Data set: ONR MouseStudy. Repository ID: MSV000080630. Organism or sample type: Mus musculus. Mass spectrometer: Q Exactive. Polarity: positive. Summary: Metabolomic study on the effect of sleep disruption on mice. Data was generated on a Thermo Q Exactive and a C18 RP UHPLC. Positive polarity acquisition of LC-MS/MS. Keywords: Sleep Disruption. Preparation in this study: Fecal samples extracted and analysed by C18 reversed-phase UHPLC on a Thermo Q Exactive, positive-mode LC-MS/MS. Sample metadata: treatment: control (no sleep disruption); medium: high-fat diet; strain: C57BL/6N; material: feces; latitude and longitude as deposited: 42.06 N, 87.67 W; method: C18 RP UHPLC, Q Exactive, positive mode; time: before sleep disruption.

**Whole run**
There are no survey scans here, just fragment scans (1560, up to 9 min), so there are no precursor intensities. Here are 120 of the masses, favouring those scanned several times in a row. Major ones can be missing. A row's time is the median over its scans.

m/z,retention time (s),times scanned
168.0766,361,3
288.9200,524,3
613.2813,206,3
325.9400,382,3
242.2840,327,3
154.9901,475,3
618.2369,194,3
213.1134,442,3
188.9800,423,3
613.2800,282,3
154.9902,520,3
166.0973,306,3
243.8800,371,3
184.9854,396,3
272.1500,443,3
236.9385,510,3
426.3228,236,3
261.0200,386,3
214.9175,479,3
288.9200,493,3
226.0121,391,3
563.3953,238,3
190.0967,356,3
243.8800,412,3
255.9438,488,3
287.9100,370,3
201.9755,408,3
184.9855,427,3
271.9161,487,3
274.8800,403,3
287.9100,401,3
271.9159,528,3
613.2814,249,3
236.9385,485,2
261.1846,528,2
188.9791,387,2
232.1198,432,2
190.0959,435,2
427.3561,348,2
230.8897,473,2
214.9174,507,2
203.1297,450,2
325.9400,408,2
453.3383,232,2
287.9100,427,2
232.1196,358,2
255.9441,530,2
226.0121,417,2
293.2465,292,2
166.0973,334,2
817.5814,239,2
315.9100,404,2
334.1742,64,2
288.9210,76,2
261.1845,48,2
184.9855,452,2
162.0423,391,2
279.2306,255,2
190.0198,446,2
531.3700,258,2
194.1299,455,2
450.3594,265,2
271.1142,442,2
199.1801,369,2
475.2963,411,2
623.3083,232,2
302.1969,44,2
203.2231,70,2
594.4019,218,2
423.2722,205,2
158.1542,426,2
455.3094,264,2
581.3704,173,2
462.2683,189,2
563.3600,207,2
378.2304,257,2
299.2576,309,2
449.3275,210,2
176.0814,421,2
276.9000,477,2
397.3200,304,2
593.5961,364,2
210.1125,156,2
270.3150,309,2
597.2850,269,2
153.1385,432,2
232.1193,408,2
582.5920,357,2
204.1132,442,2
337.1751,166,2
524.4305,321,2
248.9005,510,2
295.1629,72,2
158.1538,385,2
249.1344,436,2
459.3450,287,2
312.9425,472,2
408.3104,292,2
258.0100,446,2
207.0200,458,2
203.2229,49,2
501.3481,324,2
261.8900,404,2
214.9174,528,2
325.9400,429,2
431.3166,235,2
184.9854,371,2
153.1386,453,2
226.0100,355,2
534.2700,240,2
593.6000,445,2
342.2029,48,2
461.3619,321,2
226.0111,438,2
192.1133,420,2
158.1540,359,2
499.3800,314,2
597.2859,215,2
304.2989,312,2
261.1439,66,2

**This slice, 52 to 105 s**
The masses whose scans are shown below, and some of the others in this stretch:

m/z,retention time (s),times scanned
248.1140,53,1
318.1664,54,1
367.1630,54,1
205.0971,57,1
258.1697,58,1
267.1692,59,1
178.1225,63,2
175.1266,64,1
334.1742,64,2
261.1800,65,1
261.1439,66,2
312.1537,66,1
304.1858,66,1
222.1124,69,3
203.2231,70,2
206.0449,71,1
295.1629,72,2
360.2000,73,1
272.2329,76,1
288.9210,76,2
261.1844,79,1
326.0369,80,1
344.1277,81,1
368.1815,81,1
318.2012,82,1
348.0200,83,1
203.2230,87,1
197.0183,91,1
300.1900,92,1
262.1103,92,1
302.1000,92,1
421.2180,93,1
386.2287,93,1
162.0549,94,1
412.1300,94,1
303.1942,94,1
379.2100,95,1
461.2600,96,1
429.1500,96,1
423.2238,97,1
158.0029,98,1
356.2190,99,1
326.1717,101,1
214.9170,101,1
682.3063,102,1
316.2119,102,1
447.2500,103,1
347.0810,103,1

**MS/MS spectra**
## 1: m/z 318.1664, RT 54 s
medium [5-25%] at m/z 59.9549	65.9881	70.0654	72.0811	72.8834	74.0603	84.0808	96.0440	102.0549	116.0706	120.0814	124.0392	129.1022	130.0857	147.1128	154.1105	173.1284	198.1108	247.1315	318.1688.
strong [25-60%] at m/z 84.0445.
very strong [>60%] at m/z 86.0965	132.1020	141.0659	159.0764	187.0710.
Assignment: Tentatively Gly-Glu-Leu, CC(C)CC(NC(=O)C(CCC(=O)O)NC(=O)CN)C(=O)O or a related isomer (C13H23N3O6, [M+H]+). Confidence 0.51. Class: Carboxylic acids and derivatives.
Fragment ions:
- m/z 318.1688 precursor
- m/z 187.0710 C7H11N2O4+
- m/z 173.1284 C8H17N2O2+
- m/z 159.0764 C6H11N2O3+
- m/z 147.1128 C6H15N2O2+
- m/z 141.0659 C6H9N2O2+
- m/z 132.1020 C6H14NO2+
- m/z 130.0857 C6H12NO2+
- m/z 129.1022 C6H13N2O+
- m/z 124.0392 C6H6NO2+
- m/z 120.0814 C8H10N+
- m/z 116.0706 C5H10NO2+
- m/z 102.0549 C4H8NO2+
- m/z 96.0440 C5H6NO+
- m/z 86.0965 C5H12N+
- m/z 84.0808 C5H10N+
- m/z 84.0445 C4H6NO+
- m/z 74.0603 C3H8NO+
- m/z 72.0811 C4H10N+
- m/z 70.0654 C4H8N+
Candidates for C13H23N3O6 [M+H]+, with the chance of each:
- Gly-Glu-Leu, CC(C)CC(NC(=O)C(CCC(=O)O)NC(=O)CN)C(=O)O (0.33)
- Gly-Glu-Ile, CCC(C)C(NC(=O)C(CCC(=O)O)NC(=O)CN)C(=O)O (0.09)
- none of these (0.58)

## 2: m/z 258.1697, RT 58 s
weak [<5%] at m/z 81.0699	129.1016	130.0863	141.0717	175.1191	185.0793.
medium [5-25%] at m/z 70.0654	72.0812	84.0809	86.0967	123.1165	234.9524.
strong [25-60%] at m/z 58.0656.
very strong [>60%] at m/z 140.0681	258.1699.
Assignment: Likely formula C13H23NO4 ([M+H]+, ion C13H24NO4+).

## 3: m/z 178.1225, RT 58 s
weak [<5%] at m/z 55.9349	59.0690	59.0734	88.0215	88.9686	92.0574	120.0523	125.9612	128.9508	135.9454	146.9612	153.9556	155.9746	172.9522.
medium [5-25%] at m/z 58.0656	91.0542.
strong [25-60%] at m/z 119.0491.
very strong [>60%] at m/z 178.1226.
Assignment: Ion formula C11H16NO+; adduct and structure open. Confidence 1.00. Class: Benzene and substituted derivatives.
Fragment ions:
- m/z 178.1226 precursor
- m/z 119.0491 C8H7O+ (C3H9N lost)
- m/z 91.0542 C7H7+ (C4H9NO lost)
- m/z 58.0656 C3H8N+
Candidates for C11H16NO [M]+, with the chance of each:
- (3-formylphenyl)methyl-trimethylazanium, C[N+](C)(C)Cc1cccc(C=O)c1 (0.18)
- (2-formylphenyl)methyl-trimethylazanium, C[N+](C)(C)Cc1ccccc1C=O (0.18)
- trimethyl(phenacyl)azanium, C[N+](C)(C)CC(=O)c1ccccc1 (0.16)
- (4-formylphenyl)methyl-trimethylazanium, C[N+](C)(C)Cc1ccc(C=O)cc1 (0.04)
- none of these (0.44)

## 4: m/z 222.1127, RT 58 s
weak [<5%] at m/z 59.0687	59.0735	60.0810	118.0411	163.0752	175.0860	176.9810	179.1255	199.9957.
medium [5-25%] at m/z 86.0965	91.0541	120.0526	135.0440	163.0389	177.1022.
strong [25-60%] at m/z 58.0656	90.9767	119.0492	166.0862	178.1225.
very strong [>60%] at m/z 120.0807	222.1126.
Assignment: Likely formula C12H15NO3 ([M+H]+, ion C12H16NO3+). Confidence 0.70.
Fragment ions:
- m/z 222.1126 precursor
- m/z 178.1225 C11H16NO+ (CO2 lost)
- m/z 166.0862 C9H12NO2+ (C3H4O lost)
- m/z 163.0389 C9H7O3+ (C3H9N lost)
- m/z 135.0440 C8H7O2+ (C4H9NO lost)
- m/z 120.0807 C8H10N+
- m/z 119.0492 C8H7O+
- m/z 91.0541 C7H7+
- m/z 86.0965 C5H12N+
- m/z 58.0656 C3H8N+

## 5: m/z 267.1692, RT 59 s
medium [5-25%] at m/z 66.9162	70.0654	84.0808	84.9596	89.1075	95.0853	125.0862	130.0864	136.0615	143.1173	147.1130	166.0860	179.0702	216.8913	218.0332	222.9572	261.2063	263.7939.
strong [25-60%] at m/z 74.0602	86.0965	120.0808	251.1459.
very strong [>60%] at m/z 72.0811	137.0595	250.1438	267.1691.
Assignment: Ion formula C14H23N2O3+; adduct and structure open. Confidence 1.00. Class: Phenols.
Fragment ions:
- m/z 267.1691 precursor
- m/z 250.1438 C14H20NO3+ (NH3 lost)
- m/z 179.0702 C10H11O3+ (C4H12N2 lost)
- m/z 166.0860 C9H12NO2+
- m/z 147.1130 C6H15N2O2+
- m/z 143.1173 C7H15N2O+
- m/z 137.0595 C8H9O2+
- m/z 130.0864 C6H12NO2+
- m/z 120.0808 C8H10N+
- m/z 95.0853 C7H11+
- m/z 89.1075 C4H13N2+
- m/z 86.0965 C5H12N+
- m/z 84.0808 C5H10N+
- m/z 74.0602 C3H8NO+
- m/z 72.0811 C4H10N+
- m/z 70.0654 C4H8N+

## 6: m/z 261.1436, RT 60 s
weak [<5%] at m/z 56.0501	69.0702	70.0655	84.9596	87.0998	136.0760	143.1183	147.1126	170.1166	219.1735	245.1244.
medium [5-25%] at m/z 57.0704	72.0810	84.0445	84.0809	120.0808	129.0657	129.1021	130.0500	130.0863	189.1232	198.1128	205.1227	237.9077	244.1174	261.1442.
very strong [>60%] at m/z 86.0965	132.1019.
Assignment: Level 3: C11H20N2O5 | [M+H]+ | gamma-Glutamylleucine or isomer | CC(C)CC(NC(=O)CCC(N)C(=O)O)C(=O)O. Compound class: Organic acids and derivatives > Carboxylic acids and derivatives.
Fragment ions:
- m/z 261.1442 precursor
- m/z 244.1174 C11H18NO5+ (NH3 lost)
- m/z 198.1128 C10H16NO3+ (CH5NO2 lost)
- m/z 170.1166 C9H16NO2+ (C2H5NO3 lost)
- m/z 132.1019 C6H14NO2+
- m/z 130.0500 C5H8NO3+
- m/z 86.0965 C5H12N+
- m/z 84.0445 C4H6NO+
- m/z 56.0501 C3H6N+

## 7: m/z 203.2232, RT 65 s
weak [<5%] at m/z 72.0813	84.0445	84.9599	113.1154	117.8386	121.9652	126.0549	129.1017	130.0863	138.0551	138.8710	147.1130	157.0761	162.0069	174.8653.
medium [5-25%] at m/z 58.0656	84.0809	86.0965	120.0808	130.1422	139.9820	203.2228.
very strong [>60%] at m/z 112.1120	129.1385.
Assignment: [M+H]+, C10H26N4, NCCCNCCCCNCCCN, Spermine [level 2]. Belongs to Organonitrogen compounds.
Fragment ions:
- m/z 203.2228 precursor
- m/z 129.1385 C7H17N2+ (C3H10N2 lost)
- m/z 84.0809 C5H10N+
- m/z 72.0813 C4H10N+
- m/z 58.0656 C3H8N+

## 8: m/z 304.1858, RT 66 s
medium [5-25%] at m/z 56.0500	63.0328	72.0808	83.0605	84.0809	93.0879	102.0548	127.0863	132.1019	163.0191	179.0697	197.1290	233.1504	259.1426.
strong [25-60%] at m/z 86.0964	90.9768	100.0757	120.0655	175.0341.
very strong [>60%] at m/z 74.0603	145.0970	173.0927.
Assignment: Likely formula C13H25N3O5 ([M+H]+, ion C13H26N3O5+). Confidence 0.94. Class: Polypeptides.
Fragment ions:
- m/z 233.1504 C10H21N2O4+ (C3H5NO lost)
- m/z 197.1290 C10H17N2O2+
- m/z 179.0697 C10H11O3+
- m/z 175.0341 C5H7N2O5+
- m/z 173.0927 C7H13N2O3+
- m/z 145.0970 C6H13N2O2+
- m/z 132.1019 C6H14NO2+
- m/z 127.0863 C6H11N2O+
- m/z 120.0655 C4H10NO3+
- m/z 102.0548 C4H8NO2+
- m/z 100.0757 C5H10NO+
- m/z 86.0964 C5H12N+
- m/z 84.0809 C5H10N+
- m/z 83.0605 C4H7N2+
- m/z 74.0603 C3H8NO+
- m/z 72.0808 C4H10N+
- m/z 56.0500 C3H6N+
Candidates for C13H25N3O5 [M+H]+, with the chance of each:
- Ala-Thr-Leu, CC(C)CC(NC(=O)C(NC(=O)C(C)N)C(C)O)C(=O)O (0.10)
- Thr-Ala-Leu, CC(C)CC(NC(=O)C(C)NC(=O)C(N)C(C)O)C(=O)O (0.06)
- Ala-Thr-Ile, CCC(C)C(NC(=O)C(NC(=O)C(C)N)C(C)O)C(=O)O (0.04)
- none of these (0.80)

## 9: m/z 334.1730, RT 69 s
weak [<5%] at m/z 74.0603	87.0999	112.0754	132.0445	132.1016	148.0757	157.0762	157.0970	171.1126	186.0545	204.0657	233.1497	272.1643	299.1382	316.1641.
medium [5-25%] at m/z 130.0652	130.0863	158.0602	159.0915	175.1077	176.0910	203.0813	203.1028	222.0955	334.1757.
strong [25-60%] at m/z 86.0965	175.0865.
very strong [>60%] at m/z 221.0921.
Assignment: Likely formula C17H23N3O4 ([M+H]+, ion C17H24N3O4+). Confidence 0.96. Class: Carboxylic acids and derivatives.
Fragment ions:
- m/z 334.1757 precursor
- m/z 221.0921 C11H13N2O3+
- m/z 204.0657 C11H10NO3+
- m/z 203.1028 C8H15N2O4+
- m/z 203.0813 C11H11N2O2+
- m/z 175.1077 C7H15N2O3+
- m/z 175.0865 C10H11N2O+
- m/z 159.0915 C10H11N2+
- m/z 158.0602 C10H8NO+
- m/z 130.0863 C6H12NO2+
- m/z 130.0652 C9H8N+
- m/z 86.0965 C5H12N+
- m/z 74.0603 C3H8NO+
Candidates for C17H23N3O4 [M+H]+, with the chance of each:
- CC(C)CC(N)C(=O)NC(CC1C(=O)Nc2ccccc21)C(=O)O (in silico) (0.11)
- none of these (0.89)

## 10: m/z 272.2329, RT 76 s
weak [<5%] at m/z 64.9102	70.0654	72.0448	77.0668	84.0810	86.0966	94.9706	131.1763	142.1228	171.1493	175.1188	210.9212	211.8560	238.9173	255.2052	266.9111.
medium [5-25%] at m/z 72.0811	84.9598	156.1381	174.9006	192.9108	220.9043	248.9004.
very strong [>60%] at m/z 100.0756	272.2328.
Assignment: Ion formula C14H30N3O2+; adduct and structure open. Confidence 0.93.
Fragment ions:
- m/z 272.2328 precursor
- m/z 156.1381 C9H18NO+
- m/z 100.0756 C5H10NO+
- m/z 86.0966 C5H12N+
- m/z 72.0811 C4H10N+

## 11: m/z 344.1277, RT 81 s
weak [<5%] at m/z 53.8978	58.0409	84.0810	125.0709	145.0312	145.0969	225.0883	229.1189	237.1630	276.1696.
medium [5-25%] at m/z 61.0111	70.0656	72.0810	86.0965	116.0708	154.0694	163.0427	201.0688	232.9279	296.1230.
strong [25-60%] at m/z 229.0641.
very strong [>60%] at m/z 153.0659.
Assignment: By mass alone: 116.0708 C5H10NO2+, 86.0965 C5H12N+, 72.0810 C4H10N+, 70.0656 C4H8N+. Tentative formulas, best first: C14H22N3O5S+ 0.17. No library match.

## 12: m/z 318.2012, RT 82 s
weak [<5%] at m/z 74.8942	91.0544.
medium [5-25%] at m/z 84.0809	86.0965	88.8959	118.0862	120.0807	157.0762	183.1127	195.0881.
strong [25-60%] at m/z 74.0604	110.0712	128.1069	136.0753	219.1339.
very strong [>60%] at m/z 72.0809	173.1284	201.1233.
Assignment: Likely formula C14H27N3O5 ([M+H]+, ion C14H28N3O5+). Confidence 0.97.
Fragment ions:
- m/z 219.1339 C9H19N2O4+ (C5H9NO lost)
- m/z 201.1233 C9H17N2O3+
- m/z 183.1127 C9H15N2O2+
- m/z 173.1284 C8H17N2O2+
- m/z 157.0762 C10H9N2+
- m/z 136.0753 C8H10NO+
- m/z 128.1069 C7H14NO+
- m/z 120.0807 C8H10N+
- m/z 118.0862 C5H12NO2+
- m/z 110.0712 C5H8N3+
- m/z 91.0544 C7H7+
- m/z 86.0965 C5H12N+
- m/z 84.0809 C5H10N+
- m/z 74.0604 C3H8NO+
- m/z 72.0809 C4H10N+
Candidates for C14H27N3O5 [M+H]+, with the chance of each:
- Val-Thr-Val, CC(C)C(N)C(=O)NC(C(=O)NC(C(=O)O)C(C)C)C(C)O (0.49)
- none of these (0.51)

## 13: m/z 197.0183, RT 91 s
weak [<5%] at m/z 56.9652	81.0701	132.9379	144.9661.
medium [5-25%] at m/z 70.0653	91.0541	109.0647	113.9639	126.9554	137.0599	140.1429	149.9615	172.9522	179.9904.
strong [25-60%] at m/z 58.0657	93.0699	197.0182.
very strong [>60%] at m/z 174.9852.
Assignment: Formula: undetermined. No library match.

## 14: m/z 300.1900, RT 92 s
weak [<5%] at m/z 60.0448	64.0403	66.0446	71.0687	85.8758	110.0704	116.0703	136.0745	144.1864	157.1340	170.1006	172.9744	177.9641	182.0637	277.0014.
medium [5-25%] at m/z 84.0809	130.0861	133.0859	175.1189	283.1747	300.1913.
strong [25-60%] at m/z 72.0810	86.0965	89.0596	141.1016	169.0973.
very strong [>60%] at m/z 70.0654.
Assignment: Likely formula C14H25N3O4 ([M+H]+, ion C14H26N3O4+). Confidence 0.95. Class: Carboxylic acids and derivatives.
Fragment ions:
- m/z 300.1913 precursor
- m/z 169.0973 C8H13N2O2+
- m/z 157.1340 C8H17N2O+
- m/z 141.1016 C7H13N2O+
- m/z 130.0861 C6H12NO2+
- m/z 116.0703 C5H10NO2+
- m/z 86.0965 C5H12N+
- m/z 84.0809 C5H10N+
- m/z 72.0810 C4H10N+
- m/z 70.0654 C4H8N+
Candidates for C14H25N3O4 [M+H]+, with the chance of each:
- Ala-Ile-Pro, CCC(C)C(NC(=O)C(C)N)C(=O)N1CCCC1C(=O)O (0.20)
- Ala-Leu-Pro, CC(C)CC(NC(=O)C(C)N)C(=O)N1CCCC1C(=O)O (0.07)
- none of these (0.73)

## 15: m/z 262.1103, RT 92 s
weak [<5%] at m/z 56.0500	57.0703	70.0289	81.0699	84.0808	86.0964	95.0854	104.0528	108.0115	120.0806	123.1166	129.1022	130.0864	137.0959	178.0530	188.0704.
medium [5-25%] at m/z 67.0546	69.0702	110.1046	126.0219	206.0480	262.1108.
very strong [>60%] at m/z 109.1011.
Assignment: Likely formula C11H19NO4S ([M+H]+, ion C11H20NO4S+). Confidence 0.70.
Fragment ions:
- m/z 262.1108 precursor
- m/z 206.0480 C7H12NO4S+ (C4H8 lost)
- m/z 178.0530 C6H12NO3S+ (C5H8O lost)
- m/z 126.0219 C2H8NO3S+
- m/z 109.1011 C8H13+
- m/z 69.0702 C5H9+
- m/z 67.0546 C5H7+

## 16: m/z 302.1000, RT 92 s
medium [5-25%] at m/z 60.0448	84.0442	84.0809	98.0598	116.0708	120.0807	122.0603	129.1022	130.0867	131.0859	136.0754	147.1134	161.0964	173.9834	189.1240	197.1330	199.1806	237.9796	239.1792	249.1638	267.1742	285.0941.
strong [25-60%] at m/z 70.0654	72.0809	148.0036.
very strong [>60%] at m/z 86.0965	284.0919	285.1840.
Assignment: By mass alone: 131.0859 C10H11+, 130.0867 C6H12NO2+, 120.0807 C8H10N+, 116.0708 C5H10NO2+, 86.0965 C5H12N+, 84.0809 C5H10N+, 84.0442 C4H6NO+, 72.0809 C4H10N+, 70.0654 C4H8N+, 60.0448 C2H6NO+. Possible markers: 86.0965 (leucine or isoleucine immonium), 84.0809 (lysine or pipecolate immonium), 70.0654 (proline immonium). Formula: undetermined. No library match.

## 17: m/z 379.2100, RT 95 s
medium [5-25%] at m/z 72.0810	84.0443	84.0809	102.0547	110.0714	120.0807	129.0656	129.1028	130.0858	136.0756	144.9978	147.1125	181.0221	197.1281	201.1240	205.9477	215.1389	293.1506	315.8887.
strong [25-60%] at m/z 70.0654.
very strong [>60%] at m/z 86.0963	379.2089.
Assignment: By mass alone: 147.1125 C6H15N2O2+, 129.1028 C6H13N2O+, 129.0656 C5H9N2O2+, 120.0807 C8H10N+, 102.0547 C4H8NO2+, 86.0963 C5H12N+, 84.0809 C5H10N+, 84.0443 C4H6NO+, 72.0810 C4H10N+, 70.0654 C4H8N+. Possible markers: 86.0963 (leucine or isoleucine immonium), 84.0809 (lysine or pipecolate immonium), 84.0443 (glutamate or glutamine fragment). Formula: undetermined. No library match.

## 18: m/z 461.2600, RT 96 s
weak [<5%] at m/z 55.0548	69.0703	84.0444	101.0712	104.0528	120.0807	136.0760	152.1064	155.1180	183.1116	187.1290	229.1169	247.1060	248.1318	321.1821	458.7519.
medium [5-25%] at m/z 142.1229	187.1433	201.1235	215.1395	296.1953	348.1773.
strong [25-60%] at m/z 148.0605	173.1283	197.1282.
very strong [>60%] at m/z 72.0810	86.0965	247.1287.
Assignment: Likely formula C20H36N4O8 ([M+H]+, ion C20H37N4O8+). Confidence 0.99. Class: Polypeptides.
Fragment ions:
- m/z 348.1773 C14H26N3O7+
- m/z 296.1953 C15H26N3O3+
- m/z 247.1287 C10H19N2O5+
- m/z 215.1395 C10H19N2O3+
- m/z 201.1235 C9H17N2O3+
- m/z 197.1282 C10H17N2O2+
- m/z 187.1433 C9H19N2O2+
- m/z 173.1283 C8H17N2O2+
- m/z 148.0605 C5H10NO4+
- m/z 142.1229 C8H16NO+
- m/z 86.0965 C5H12N+
- m/z 72.0810 C4H10N+
Candidates for C20H36N4O8 [M+H]+, with the chance of each:
- CC(C)CC(N)C(=O)NC(C(=O)NC(C(=O)NC(CCC(=O)O)C(=O)O)C(C)C)C(C)O (in silico) (0.07)
- CCC(C)C(N)C(=O)NC(C(=O)NC(C(=O)NC(CCC(=O)O)C(=O)O)C(C)C)C(C)O (in silico) (0.04)
- none of these (0.89)

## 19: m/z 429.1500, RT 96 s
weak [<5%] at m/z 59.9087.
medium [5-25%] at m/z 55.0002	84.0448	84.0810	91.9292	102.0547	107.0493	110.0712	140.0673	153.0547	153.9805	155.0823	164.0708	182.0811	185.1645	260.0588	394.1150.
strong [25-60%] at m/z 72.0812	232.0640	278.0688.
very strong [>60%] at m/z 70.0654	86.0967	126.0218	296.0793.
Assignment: Precursor loses H2O + NH3 to 394.1150. By mass alone: 102.0547 C4H8NO2+, 86.0967 C5H12N+, 84.0810 C5H10N+, 84.0448 C4H6NO+, 72.0812 C4H10N+, 70.0654 C4H8N+. Possible markers: 86.0967 (leucine or isoleucine immonium), 70.0654 (proline immonium). Formula: undetermined. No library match.

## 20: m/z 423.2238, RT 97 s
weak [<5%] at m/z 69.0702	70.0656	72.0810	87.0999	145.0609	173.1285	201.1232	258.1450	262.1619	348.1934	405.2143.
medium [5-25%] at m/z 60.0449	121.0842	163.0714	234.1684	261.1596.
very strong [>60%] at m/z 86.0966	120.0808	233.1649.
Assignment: Likely formula C20H30N4O6 ([M+H]+, ion C20H31N4O6+). Confidence 1.00. Class: Polypeptides.
Fragment ions:
- m/z 261.1596 C15H21N2O2+
- m/z 233.1649 C14H21N2O+
- m/z 163.0714 C5H11N2O4+
- m/z 120.0808 C8H10N+
- m/z 86.0966 C5H12N+
- m/z 60.0449 C2H6NO+
Candidates for C20H30N4O6 [M+H]+, with the chance of each:
- CCC(C)C(NC(=O)C(N)Cc1ccccc1)C(=O)NC(CO)C(=O)NCC(=O)O (in silico) (0.18)
- none of these (0.82)

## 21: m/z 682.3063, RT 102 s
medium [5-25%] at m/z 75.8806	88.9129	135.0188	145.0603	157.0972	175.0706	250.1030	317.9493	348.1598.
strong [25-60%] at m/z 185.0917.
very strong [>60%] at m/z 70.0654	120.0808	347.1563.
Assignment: Ion formula C29H44N7O12+; adduct and structure open. Confidence 0.90.
Fragment ions:
- m/z 185.0917 C8H13N2O3+
- m/z 175.0706 C6H11N2O4+
- m/z 157.0972 C7H13N2O2+
- m/z 145.0603 C5H9N2O3+
- m/z 120.0808 C8H10N+
- m/z 70.0654 C4H8N+

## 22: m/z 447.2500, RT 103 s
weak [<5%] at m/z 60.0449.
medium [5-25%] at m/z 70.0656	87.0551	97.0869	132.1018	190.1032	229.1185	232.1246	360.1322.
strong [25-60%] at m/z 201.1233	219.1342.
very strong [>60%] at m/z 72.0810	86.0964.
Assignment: By mass alone: 87.0551 C3H7N2O+, 86.0964 C5H12N+, 72.0810 C4H10N+, 70.0656 C4H8N+. Possible markers: 86.0964 (leucine or isoleucine immonium). Tentative formulas, best first: C24H35N2O6+ 0.17. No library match.

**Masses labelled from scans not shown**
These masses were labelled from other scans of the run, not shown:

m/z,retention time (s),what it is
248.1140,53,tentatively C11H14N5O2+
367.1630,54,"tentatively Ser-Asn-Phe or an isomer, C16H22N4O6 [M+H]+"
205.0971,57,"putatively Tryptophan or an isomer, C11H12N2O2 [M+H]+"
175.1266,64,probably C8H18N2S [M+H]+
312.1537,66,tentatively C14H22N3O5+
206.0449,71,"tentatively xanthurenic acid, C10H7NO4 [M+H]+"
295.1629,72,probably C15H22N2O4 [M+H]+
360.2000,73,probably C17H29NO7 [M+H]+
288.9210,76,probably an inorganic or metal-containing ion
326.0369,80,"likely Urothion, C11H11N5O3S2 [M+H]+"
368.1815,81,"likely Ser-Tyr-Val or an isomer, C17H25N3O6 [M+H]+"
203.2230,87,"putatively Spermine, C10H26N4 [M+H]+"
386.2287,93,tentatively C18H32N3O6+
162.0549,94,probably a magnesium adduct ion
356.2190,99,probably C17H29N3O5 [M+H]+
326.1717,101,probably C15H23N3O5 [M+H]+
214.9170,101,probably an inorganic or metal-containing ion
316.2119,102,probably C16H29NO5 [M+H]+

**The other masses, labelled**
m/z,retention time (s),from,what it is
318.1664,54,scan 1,"tentatively Gly-Glu-Leu or an isomer, C13H23N3O6 [M+H]+"
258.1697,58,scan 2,probably C13H23NO4 [M+H]+
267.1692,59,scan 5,C14H23N2O3+
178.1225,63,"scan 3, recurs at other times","C11H16NO+ (perhaps background, or a peak's tail)"
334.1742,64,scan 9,probably C17H23N3O4 [M+H]+
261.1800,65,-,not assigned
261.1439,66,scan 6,"tentatively gamma-Glutamylleucine or an isomer, C11H20N2O5 [M+H]+"
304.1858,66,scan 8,probably C13H25N3O5 [M+H]+
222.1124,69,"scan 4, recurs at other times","probably C12H15NO3 [M+H]+ (perhaps background, or a peak's tail)"
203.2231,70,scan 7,"putatively Spermine, C10H26N4 [M+H]+"
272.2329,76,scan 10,C14H30N3O2+
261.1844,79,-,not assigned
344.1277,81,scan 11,not assigned
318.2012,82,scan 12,probably C14H27N3O5 [M+H]+
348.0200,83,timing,probably [M+Na]+ of the molecule that gives 326.0369 (likely Urothion)
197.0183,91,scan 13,not assigned
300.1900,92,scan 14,probably C14H25N3O4 [M+H]+
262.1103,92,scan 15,probably C11H19NO4S [M+H]+
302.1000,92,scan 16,not assigned
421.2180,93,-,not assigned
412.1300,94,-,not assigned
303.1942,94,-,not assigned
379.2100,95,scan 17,not assigned
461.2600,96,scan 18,probably C20H36N4O8 [M+H]+
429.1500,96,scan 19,not assigned
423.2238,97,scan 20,probably C20H30N4O6 [M+H]+
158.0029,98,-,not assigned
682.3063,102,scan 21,C29H44N7O12+
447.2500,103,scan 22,not assigned
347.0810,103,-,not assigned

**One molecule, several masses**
- At 80 s, 2 masses probably come from one molecule, likely Urothion (C11H11N5O3S2): 326.0369 [M+H]+ and 348.0200 [M+Na]+.